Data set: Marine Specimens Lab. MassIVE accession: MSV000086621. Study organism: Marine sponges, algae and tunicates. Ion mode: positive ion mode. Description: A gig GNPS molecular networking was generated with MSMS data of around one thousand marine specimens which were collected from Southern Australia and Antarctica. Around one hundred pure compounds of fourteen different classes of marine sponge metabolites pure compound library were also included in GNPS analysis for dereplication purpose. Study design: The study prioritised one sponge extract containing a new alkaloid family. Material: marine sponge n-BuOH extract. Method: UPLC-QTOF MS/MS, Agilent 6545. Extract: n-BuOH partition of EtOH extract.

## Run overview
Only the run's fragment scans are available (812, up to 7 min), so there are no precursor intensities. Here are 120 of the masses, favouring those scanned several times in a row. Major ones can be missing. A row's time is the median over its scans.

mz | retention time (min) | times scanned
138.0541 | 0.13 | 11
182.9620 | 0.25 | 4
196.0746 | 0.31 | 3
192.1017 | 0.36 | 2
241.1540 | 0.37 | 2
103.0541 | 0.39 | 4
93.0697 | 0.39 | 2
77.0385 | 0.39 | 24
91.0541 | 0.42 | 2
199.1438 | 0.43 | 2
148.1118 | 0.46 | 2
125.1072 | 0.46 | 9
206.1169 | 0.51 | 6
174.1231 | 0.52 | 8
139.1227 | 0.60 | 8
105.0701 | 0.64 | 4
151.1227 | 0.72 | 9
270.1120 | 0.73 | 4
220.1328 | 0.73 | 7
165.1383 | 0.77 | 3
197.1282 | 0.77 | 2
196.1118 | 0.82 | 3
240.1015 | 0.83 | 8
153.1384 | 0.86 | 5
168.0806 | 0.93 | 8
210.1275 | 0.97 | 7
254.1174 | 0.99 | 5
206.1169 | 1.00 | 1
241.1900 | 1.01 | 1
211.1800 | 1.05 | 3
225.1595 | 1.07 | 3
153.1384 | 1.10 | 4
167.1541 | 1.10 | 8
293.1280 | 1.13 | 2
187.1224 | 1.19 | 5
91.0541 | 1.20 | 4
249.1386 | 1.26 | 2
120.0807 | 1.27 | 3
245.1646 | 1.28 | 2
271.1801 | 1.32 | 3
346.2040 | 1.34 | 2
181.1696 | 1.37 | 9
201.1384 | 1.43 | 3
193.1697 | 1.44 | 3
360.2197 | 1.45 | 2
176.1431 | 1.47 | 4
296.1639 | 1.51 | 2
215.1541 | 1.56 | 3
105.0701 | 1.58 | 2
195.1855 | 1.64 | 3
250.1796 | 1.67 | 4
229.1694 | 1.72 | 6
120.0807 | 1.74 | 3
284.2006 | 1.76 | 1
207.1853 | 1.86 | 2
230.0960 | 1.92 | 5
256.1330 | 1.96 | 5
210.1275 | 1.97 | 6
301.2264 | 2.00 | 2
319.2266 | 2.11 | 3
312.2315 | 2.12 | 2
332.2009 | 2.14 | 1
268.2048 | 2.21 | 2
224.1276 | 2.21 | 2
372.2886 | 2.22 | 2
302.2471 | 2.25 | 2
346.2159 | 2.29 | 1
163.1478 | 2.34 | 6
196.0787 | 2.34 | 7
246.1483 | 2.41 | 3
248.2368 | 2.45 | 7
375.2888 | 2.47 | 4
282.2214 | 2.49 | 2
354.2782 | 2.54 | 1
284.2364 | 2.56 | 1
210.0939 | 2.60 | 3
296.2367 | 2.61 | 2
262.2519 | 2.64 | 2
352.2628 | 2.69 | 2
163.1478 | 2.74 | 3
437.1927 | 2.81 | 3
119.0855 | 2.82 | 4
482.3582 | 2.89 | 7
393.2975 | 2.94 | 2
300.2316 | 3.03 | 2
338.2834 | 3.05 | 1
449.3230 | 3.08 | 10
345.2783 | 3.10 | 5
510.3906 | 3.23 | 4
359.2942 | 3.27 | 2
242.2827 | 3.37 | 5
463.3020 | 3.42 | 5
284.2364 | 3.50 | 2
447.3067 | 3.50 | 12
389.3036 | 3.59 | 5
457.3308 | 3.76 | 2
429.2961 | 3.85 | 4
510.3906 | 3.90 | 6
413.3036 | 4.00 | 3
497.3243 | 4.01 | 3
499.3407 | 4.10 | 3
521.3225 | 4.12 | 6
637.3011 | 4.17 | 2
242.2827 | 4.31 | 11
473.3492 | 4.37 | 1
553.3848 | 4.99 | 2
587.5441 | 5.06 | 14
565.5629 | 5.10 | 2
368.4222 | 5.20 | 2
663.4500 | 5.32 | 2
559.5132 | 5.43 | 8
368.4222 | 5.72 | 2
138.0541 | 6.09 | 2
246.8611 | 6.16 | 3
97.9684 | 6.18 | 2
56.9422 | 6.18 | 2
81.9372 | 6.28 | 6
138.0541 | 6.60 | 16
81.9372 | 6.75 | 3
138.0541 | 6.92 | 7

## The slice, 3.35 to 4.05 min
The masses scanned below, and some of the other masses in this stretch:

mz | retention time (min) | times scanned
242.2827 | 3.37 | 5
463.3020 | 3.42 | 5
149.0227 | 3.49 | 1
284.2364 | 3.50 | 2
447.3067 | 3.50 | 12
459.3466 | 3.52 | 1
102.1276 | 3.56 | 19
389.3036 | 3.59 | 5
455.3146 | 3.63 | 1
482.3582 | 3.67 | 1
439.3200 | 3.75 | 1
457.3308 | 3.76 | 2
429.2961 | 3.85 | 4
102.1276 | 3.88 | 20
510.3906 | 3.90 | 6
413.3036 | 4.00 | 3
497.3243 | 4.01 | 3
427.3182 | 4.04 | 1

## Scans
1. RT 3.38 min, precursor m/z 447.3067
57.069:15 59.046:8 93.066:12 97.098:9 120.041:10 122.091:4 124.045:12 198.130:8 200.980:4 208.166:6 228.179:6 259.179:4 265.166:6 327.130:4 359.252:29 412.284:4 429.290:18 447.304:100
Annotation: Tentative composition C25H44NaO5+.

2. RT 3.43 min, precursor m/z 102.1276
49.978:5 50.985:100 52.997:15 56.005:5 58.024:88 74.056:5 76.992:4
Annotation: Tentative composition C6H16N+. Much of the strong signal is not assigned to this ion.

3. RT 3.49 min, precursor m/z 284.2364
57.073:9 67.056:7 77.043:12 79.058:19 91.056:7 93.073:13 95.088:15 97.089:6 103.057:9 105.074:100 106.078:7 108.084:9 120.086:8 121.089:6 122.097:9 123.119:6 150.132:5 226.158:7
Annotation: Tentative composition C20H30N+. This scan alone may not settle the call. Much of the strong signal is not assigned to this ion.

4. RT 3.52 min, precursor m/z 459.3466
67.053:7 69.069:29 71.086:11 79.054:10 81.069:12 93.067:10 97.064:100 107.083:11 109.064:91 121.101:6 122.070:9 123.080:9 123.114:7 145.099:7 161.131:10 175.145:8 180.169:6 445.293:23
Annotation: Ion C29H47O4+, likely [M+H]+ of C29H46O4; structure open.
Peaks: 67.053 = C5H7+ | 69.069 = C5H9+ | 71.086 = C5H11+ | 79.054 = C6H7+ | 81.069 = C6H9+ | 97.064 = C6H9O+ | 109.064 = C7H9O+ | 121.101 = C9H13+ | 123.080 = C8H11O+

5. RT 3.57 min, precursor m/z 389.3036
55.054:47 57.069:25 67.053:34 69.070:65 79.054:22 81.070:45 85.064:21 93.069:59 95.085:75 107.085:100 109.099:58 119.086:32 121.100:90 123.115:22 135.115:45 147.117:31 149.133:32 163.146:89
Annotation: Ion formula C25H41O3+; adduct and structure open. Likely class: Prenol lipids.
Peaks: 55.054 = C4H7+ | 57.069 = C4H9+ | 69.070 = C5H9+ | 79.054 = C6H7+ | 81.070 = C6H9+ | 85.064 = C5H9O+ | 93.069 = C7H9+ | 95.085 = C7H11+ | 107.085 = C8H11+ | 119.086 = C9H11+ | 121.100 = C9H13+ | 147.117 = C11H15+ | 149.133 = C11H17+

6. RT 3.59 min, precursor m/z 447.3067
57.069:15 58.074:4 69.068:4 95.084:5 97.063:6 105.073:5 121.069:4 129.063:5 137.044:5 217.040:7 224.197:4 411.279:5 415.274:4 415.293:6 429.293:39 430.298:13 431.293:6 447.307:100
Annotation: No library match. No formula scored well. Low-mass fragments fit 57.069 C4H9+.

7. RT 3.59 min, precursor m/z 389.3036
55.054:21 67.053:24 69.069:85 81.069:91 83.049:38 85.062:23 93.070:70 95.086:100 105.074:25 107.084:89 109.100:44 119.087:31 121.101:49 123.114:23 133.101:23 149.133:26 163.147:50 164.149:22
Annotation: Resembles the [M+H]+ spectrum of Grindelic acid (CC1=CCC2C(C)(C)CCCC2(C)C12CCC(C)(CC(=O)O)O2, m/z 321.2424); the precursor differs by +C5H8. Ion C25H41O3+, neutral C25H40O3. Treat the relationship as a lead only.
Peaks: 55.054 = C4H7+ | 67.053 = C5H7+ | 69.069 = C5H9+ | 81.069 = C6H9+ | 93.070 = C7H9+ | 95.086 = C7H11+ | 107.084 = C8H11+ | 109.100 = C8H13+ | 119.087 = C9H11+ | 121.101 = C9H13+ | 133.101 = C10H13+ | 149.133 = C11H17+ | 163.147 = C12H19+

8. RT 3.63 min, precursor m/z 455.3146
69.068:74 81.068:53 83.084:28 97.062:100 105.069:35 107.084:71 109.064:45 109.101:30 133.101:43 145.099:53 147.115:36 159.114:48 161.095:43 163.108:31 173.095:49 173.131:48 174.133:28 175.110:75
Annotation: Tentative composition C27H44NaO4+. This ion alone may not settle the call.
Peaks: 97.062 = C4H10NaO+ | 109.064 = C7H9O+ | 109.101 = C8H13+ | 133.101 = C10H13+ | 161.095 = C11H13O+ | 163.108 = C9H16NaO+ | 175.110 = C10H16NaO+

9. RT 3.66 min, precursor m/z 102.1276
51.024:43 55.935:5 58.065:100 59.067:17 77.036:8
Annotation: Ion C6H16N+, likely [M+H]+ of C6H15N; structure open. Likely class: Organonitrogen compounds.
Peaks: 58.065 = C3H8N+ (loss of C3H8)
Chance of each structure for C6H15N [M+H]+: 0.38 Triethylamine, CCN(CC)CC | 0.10 Dipropylamine, CCCNCCC | 0.09 1,3-Dimethylbutylamine, CC(C)CC(C)N | 0.08 N,N-dimethylbutylamine, CCCCN(C)C | 0.07 hexylamine, CCCCCCN | 0.28 none of these

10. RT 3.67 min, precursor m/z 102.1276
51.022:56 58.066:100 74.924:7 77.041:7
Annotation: Ion C6H16N+, likely [M+H]+ of C6H15N; structure open. Likely class: Organonitrogen compounds.
Peaks: 58.066 = C3H8N+ (loss of C3H8)
Chance of each structure: 0.40 Triethylamine, CCN(CC)CC as [M+H]+ | 0.22 trimethyl(propyl)azanium, CCC[N+](C)(C)C as [M]+ | 0.05 N,N-dimethylbutylamine, CCCCN(C)C as [M+H]+ | 0.04 diethyl(dimethyl)azanium, CC[N+](C)(C)CC as [M]+ | 0.29 none of these

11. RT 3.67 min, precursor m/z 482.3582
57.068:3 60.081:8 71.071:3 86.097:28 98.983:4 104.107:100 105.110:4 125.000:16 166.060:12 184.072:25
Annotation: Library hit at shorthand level: LPC O-16:0 | C24H52NO6P | [M+H]+. Class: ether lysophosphatidylcholine.
Peaks: 60.081 = C3H10N+ | 86.097 = C5H12N+ | 104.107 = C5H14NO+ | 125.000 = C2H6O4P+ | 184.072 = C5H15NO4P+

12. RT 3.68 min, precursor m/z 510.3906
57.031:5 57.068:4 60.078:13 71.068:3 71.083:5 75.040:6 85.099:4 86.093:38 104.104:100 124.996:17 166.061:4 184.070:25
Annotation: Ion formula C26H57NO6P+; adduct and structure open. This scan alone may not settle the call. Much of the strong signal is not assigned to this ion.

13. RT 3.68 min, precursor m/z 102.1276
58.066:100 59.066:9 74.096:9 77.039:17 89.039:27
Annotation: Ion C6H16N+, likely [M+H]+ of C6H15N; structure open. Likely class: Organonitrogen compounds.
Peaks: 58.066 = C3H8N+ (loss of C3H8) | 74.096 = C4H12N+ (loss of C2H4)
Chance of each structure for C6H15N [M+H]+: 0.38 Triethylamine, CCN(CC)CC | 0.11 hexylamine, CCCCCCN | 0.10 1,3-Dimethylbutylamine, CC(C)CC(C)N | 0.41 none of these

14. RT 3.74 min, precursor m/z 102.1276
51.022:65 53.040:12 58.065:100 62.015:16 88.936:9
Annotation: Ion C6H16N+, likely [M+H]+ of C6H15N; structure open. Likely class: Organonitrogen compounds.
Peaks: 58.065 = C3H8N+ (loss of C3H8)
Chance of each structure for C6H15N [M+H]+: 0.35 Triethylamine, CCN(CC)CC | 0.09 N,N-dimethylbutylamine, CCCCN(C)C | 0.07 1,3-Dimethylbutylamine, CC(C)CC(C)N | 0.49 none of these

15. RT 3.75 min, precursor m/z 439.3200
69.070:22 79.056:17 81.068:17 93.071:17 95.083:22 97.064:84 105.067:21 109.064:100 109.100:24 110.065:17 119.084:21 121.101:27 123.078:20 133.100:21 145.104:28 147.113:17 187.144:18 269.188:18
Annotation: Tentative composition C29H43O3+. Likely class: Steroids and steroid derivatives.
Peaks: 69.070 = C5H9+ | 93.071 = C7H9+ | 97.064 = C6H9O+ | 109.064 = C7H9O+ | 109.100 = C8H13+ | 119.084 = C9H11+ | 121.101 = C9H13+ | 133.100 = C10H13+ | 269.188 = C19H25O+

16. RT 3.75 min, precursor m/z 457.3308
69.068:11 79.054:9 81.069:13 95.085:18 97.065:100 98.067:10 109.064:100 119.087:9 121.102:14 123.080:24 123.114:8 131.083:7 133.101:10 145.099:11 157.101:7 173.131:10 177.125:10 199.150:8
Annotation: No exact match. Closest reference: testosterone 4-methylvalerate, CC(C)CCC(=O)OC1CCC2C3CCC4=CC(=O)CCC4(C)C3CCC12C ([M+H]+ 387.2894), shifted by +70.0419 (+C4H6O). That gives C29H44O4 ([M+H]+). The scaffold is a hypothesis.
Peaks: 69.068 = C5H9+ | 79.054 = C6H7+ | 81.069 = C6H9+ | 95.085 = C7H11+ | 97.065 = C6H9O+ | 109.064 = C7H9O+ | 119.087 = C9H11+ | 121.102 = C9H13+ | 123.080 = C8H11O+ | 133.101 = C10H13+ | 157.101 = C12H13+ | 173.131 = C13H17+

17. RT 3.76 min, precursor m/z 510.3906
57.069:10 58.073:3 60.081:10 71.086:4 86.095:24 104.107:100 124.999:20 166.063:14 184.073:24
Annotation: Level 3: C26H56NO6P | [M+H]+ | LPC O-18:0 or isomer. Class: ether lysophosphatidylcholine.
Peaks: 57.069 = C4H9+ | 60.081 = C3H10N+ | 71.086 = C5H11+ | 86.095 = C5H12N+ | 104.107 = C5H14NO+ | 124.999 = C2H6O4P+ | 184.073 = C5H15NO4P+

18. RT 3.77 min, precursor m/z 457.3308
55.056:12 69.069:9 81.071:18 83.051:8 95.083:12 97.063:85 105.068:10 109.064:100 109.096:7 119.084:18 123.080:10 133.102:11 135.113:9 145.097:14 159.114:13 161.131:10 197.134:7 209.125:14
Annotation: Tentative composition C29H45O4+. Likely class: Steroids and steroid derivatives.
Peaks: 55.056 = C4H7+ | 69.069 = C5H9+ | 81.071 = C6H9+ | 97.063 = C6H9O+ | 105.068 = C8H9+ | 109.064 = C7H9O+ | 123.080 = C8H11O+ | 133.102 = C10H13+ | 161.131 = C12H17+

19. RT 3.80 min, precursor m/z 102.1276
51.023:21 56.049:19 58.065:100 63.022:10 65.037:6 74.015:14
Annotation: Ion C6H16N+, likely [M+H]+ of C6H15N; structure open.
Peaks: 58.065 = C3H8N+ (loss of C3H8)
Chance of each structure for C6H15N [M+H]+: 0.43 Triethylamine, CCN(CC)CC | 0.08 N,N-dimethylbutylamine, CCCCN(C)C | 0.06 Dipropylamine, CCCNCCC | 0.43 none of these

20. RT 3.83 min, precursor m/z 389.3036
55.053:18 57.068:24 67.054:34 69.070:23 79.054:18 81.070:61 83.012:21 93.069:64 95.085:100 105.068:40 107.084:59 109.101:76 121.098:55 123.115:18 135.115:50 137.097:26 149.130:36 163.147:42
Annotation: Ion formula C25H41O3+; adduct and structure open. Likely class: Prenol lipids.
Peaks: 55.053 = C4H7+ | 67.054 = C5H7+ | 69.070 = C5H9+ | 79.054 = C6H7+ | 81.070 = C6H9+ | 83.012 = C4H3O2+ | 93.069 = C7H9+ | 95.085 = C7H11+ | 107.084 = C8H11+ | 109.101 = C8H13+ | 123.115 = C9H15+ | 135.115 = C10H15+ | 137.097 = C9H13O+ | 163.147 = C12H19+

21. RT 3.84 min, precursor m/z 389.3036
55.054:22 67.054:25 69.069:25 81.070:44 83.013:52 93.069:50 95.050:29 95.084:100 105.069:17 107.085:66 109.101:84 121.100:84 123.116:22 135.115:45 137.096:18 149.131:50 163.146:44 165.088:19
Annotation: Ion formula C25H41O3+; adduct and structure open. Likely class: Prenol lipids.
Peaks: 55.054 = C4H7+ | 67.054 = C5H7+ | 69.069 = C5H9+ | 81.070 = C6H9+ | 83.013 = C4H3O2+ | 93.069 = C7H9+ | 95.050 = C6H7O+ | 95.084 = C7H11+ | 105.069 = C8H9+ | 107.085 = C8H11+ | 109.101 = C8H13+ | 121.100 = C9H13+ | 123.116 = C9H15+ | 137.096 = C9H13O+ | 149.131 = C11H17+ | 163.146 = C12H19+

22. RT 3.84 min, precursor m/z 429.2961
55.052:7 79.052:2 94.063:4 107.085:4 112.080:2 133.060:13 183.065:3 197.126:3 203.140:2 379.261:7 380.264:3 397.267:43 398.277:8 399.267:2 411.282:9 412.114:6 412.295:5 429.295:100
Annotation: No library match. Ranked ion formulas (unconfirmed): C22H41N2O6+ 0.22.

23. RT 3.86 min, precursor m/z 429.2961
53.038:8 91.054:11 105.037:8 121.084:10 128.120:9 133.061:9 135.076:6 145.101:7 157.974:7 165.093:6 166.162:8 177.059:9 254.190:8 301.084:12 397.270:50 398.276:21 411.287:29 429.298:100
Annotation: Tentative composition C25H42NaO4+. This ion alone may not settle the call.
Peaks: 53.038 = C4H5+ | 91.054 = C7H7+ | 145.101 = C11H13+ | 397.270 = C24H38NaO3+ (loss of CH4O) | 411.287 = C25H40NaO3+ (loss of H2O) | 429.298 = precursor

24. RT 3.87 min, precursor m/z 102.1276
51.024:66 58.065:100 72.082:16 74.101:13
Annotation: Likely Triethylamine, CCN(CC)CC (C6H15N, [M+H]+). Likely class: Organonitrogen compounds.
Peaks: 58.065 = C3H8N+ (loss of C3H8) | 72.082 = C4H10N+ (loss of C2H6)
Chance of each structure for C6H15N [M+H]+: 0.76 Triethylamine, CCN(CC)CC | 0.24 none of these

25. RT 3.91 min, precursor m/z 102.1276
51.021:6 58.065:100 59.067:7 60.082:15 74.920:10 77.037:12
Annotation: Tentatively Triethylamine, CCN(CC)CC (C6H15N, [M+H]+). Likely class: Organonitrogen compounds.
Peaks: 58.065 = C3H8N+ (loss of C3H8) | 60.082 = C3H10N+ (loss of C3H6)
Chance of each structure for C6H15N [M+H]+: 0.58 Triethylamine, CCN(CC)CC | 0.42 none of these

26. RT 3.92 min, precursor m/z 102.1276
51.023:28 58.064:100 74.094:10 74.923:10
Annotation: Likely Triethylamine, CCN(CC)CC (C6H15N, [M+H]+). Likely class: Organonitrogen compounds.
Peaks: 58.064 = C3H8N+ (loss of C3H8)
Chance of each structure for C6H15N [M+H]+: 0.76 Triethylamine, CCN(CC)CC | 0.24 none of these

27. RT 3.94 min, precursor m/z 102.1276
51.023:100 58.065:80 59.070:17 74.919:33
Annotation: Ion C6H16N+, likely [M+H]+ of C6H15N; structure open.

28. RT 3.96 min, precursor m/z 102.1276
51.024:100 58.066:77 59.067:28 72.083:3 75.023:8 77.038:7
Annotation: Ion C6H16N+, likely [M+H]+ of C6H15N; structure open.

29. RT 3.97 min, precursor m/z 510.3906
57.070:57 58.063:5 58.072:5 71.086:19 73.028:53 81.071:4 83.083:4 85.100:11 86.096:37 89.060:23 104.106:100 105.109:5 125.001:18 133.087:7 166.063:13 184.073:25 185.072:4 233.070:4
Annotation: A weak lead: LPC O-18:0, C26H56NO6P, [M+H]+.
Peaks: 57.070 = C4H9+ | 71.086 = C5H11+ | 73.028 = C3H5O2+ | 85.100 = C6H13+ | 86.096 = C5H12N+ | 104.106 = C5H14NO+ | 125.001 = C2H6O4P+ | 166.063 = C5H13NO3P+ | 184.073 = C5H15NO4P+

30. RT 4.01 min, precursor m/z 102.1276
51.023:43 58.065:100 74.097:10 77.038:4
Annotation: Likely Triethylamine, CCN(CC)CC (C6H15N, [M+H]+). Likely class: Organonitrogen compounds.
Peaks: 58.065 = C3H8N+ (loss of C3H8) | 74.097 = C4H12N+ (loss of C2H4)
Chance of each structure for C6H15N [M+H]+: 0.76 Triethylamine, CCN(CC)CC | 0.24 none of these

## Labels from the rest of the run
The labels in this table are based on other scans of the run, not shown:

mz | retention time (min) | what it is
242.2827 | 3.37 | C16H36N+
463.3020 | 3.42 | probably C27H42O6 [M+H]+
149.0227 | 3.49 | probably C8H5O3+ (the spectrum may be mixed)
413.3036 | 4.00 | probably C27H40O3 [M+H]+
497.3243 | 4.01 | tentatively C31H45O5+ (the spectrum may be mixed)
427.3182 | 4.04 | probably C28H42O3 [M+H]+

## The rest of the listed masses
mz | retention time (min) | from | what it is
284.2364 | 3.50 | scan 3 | tentatively C20H30N+ (the spectrum may be mixed)
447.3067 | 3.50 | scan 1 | tentatively C25H44NaO5+
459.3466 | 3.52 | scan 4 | probably C29H46O4 [M+H]+
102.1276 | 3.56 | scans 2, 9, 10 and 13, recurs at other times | probably C6H15N [M+H]+ (perhaps background, or a peak's tail)
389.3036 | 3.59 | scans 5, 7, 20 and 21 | probably C25H40O3 [M+H]+
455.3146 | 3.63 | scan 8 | tentatively C27H44NaO4+
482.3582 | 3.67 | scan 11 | putatively LPC O-16:0, C24H52NO6P [M+H]+
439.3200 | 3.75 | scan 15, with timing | probably [M+H-H2O]+ of the molecule that gives 457.3308 (C29H44O4)
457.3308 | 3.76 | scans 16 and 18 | probably C29H44O4 [M+H]+
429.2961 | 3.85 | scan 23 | tentatively C25H42NaO4+
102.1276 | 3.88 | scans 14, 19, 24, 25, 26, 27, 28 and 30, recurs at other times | likely Triethylamine, C6H15N [M+H]+, usually a lab contaminant (perhaps background, or a peak's tail)
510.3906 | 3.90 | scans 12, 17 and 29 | tentatively LPC O-18:0 or an isomer, C26H56NO6P [M+H]+

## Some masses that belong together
- At 3.76 min, 2 masses probably come from one molecule, C29H44O4: 457.3308 [M+H]+ and 439.3200 [M+H-H2O]+.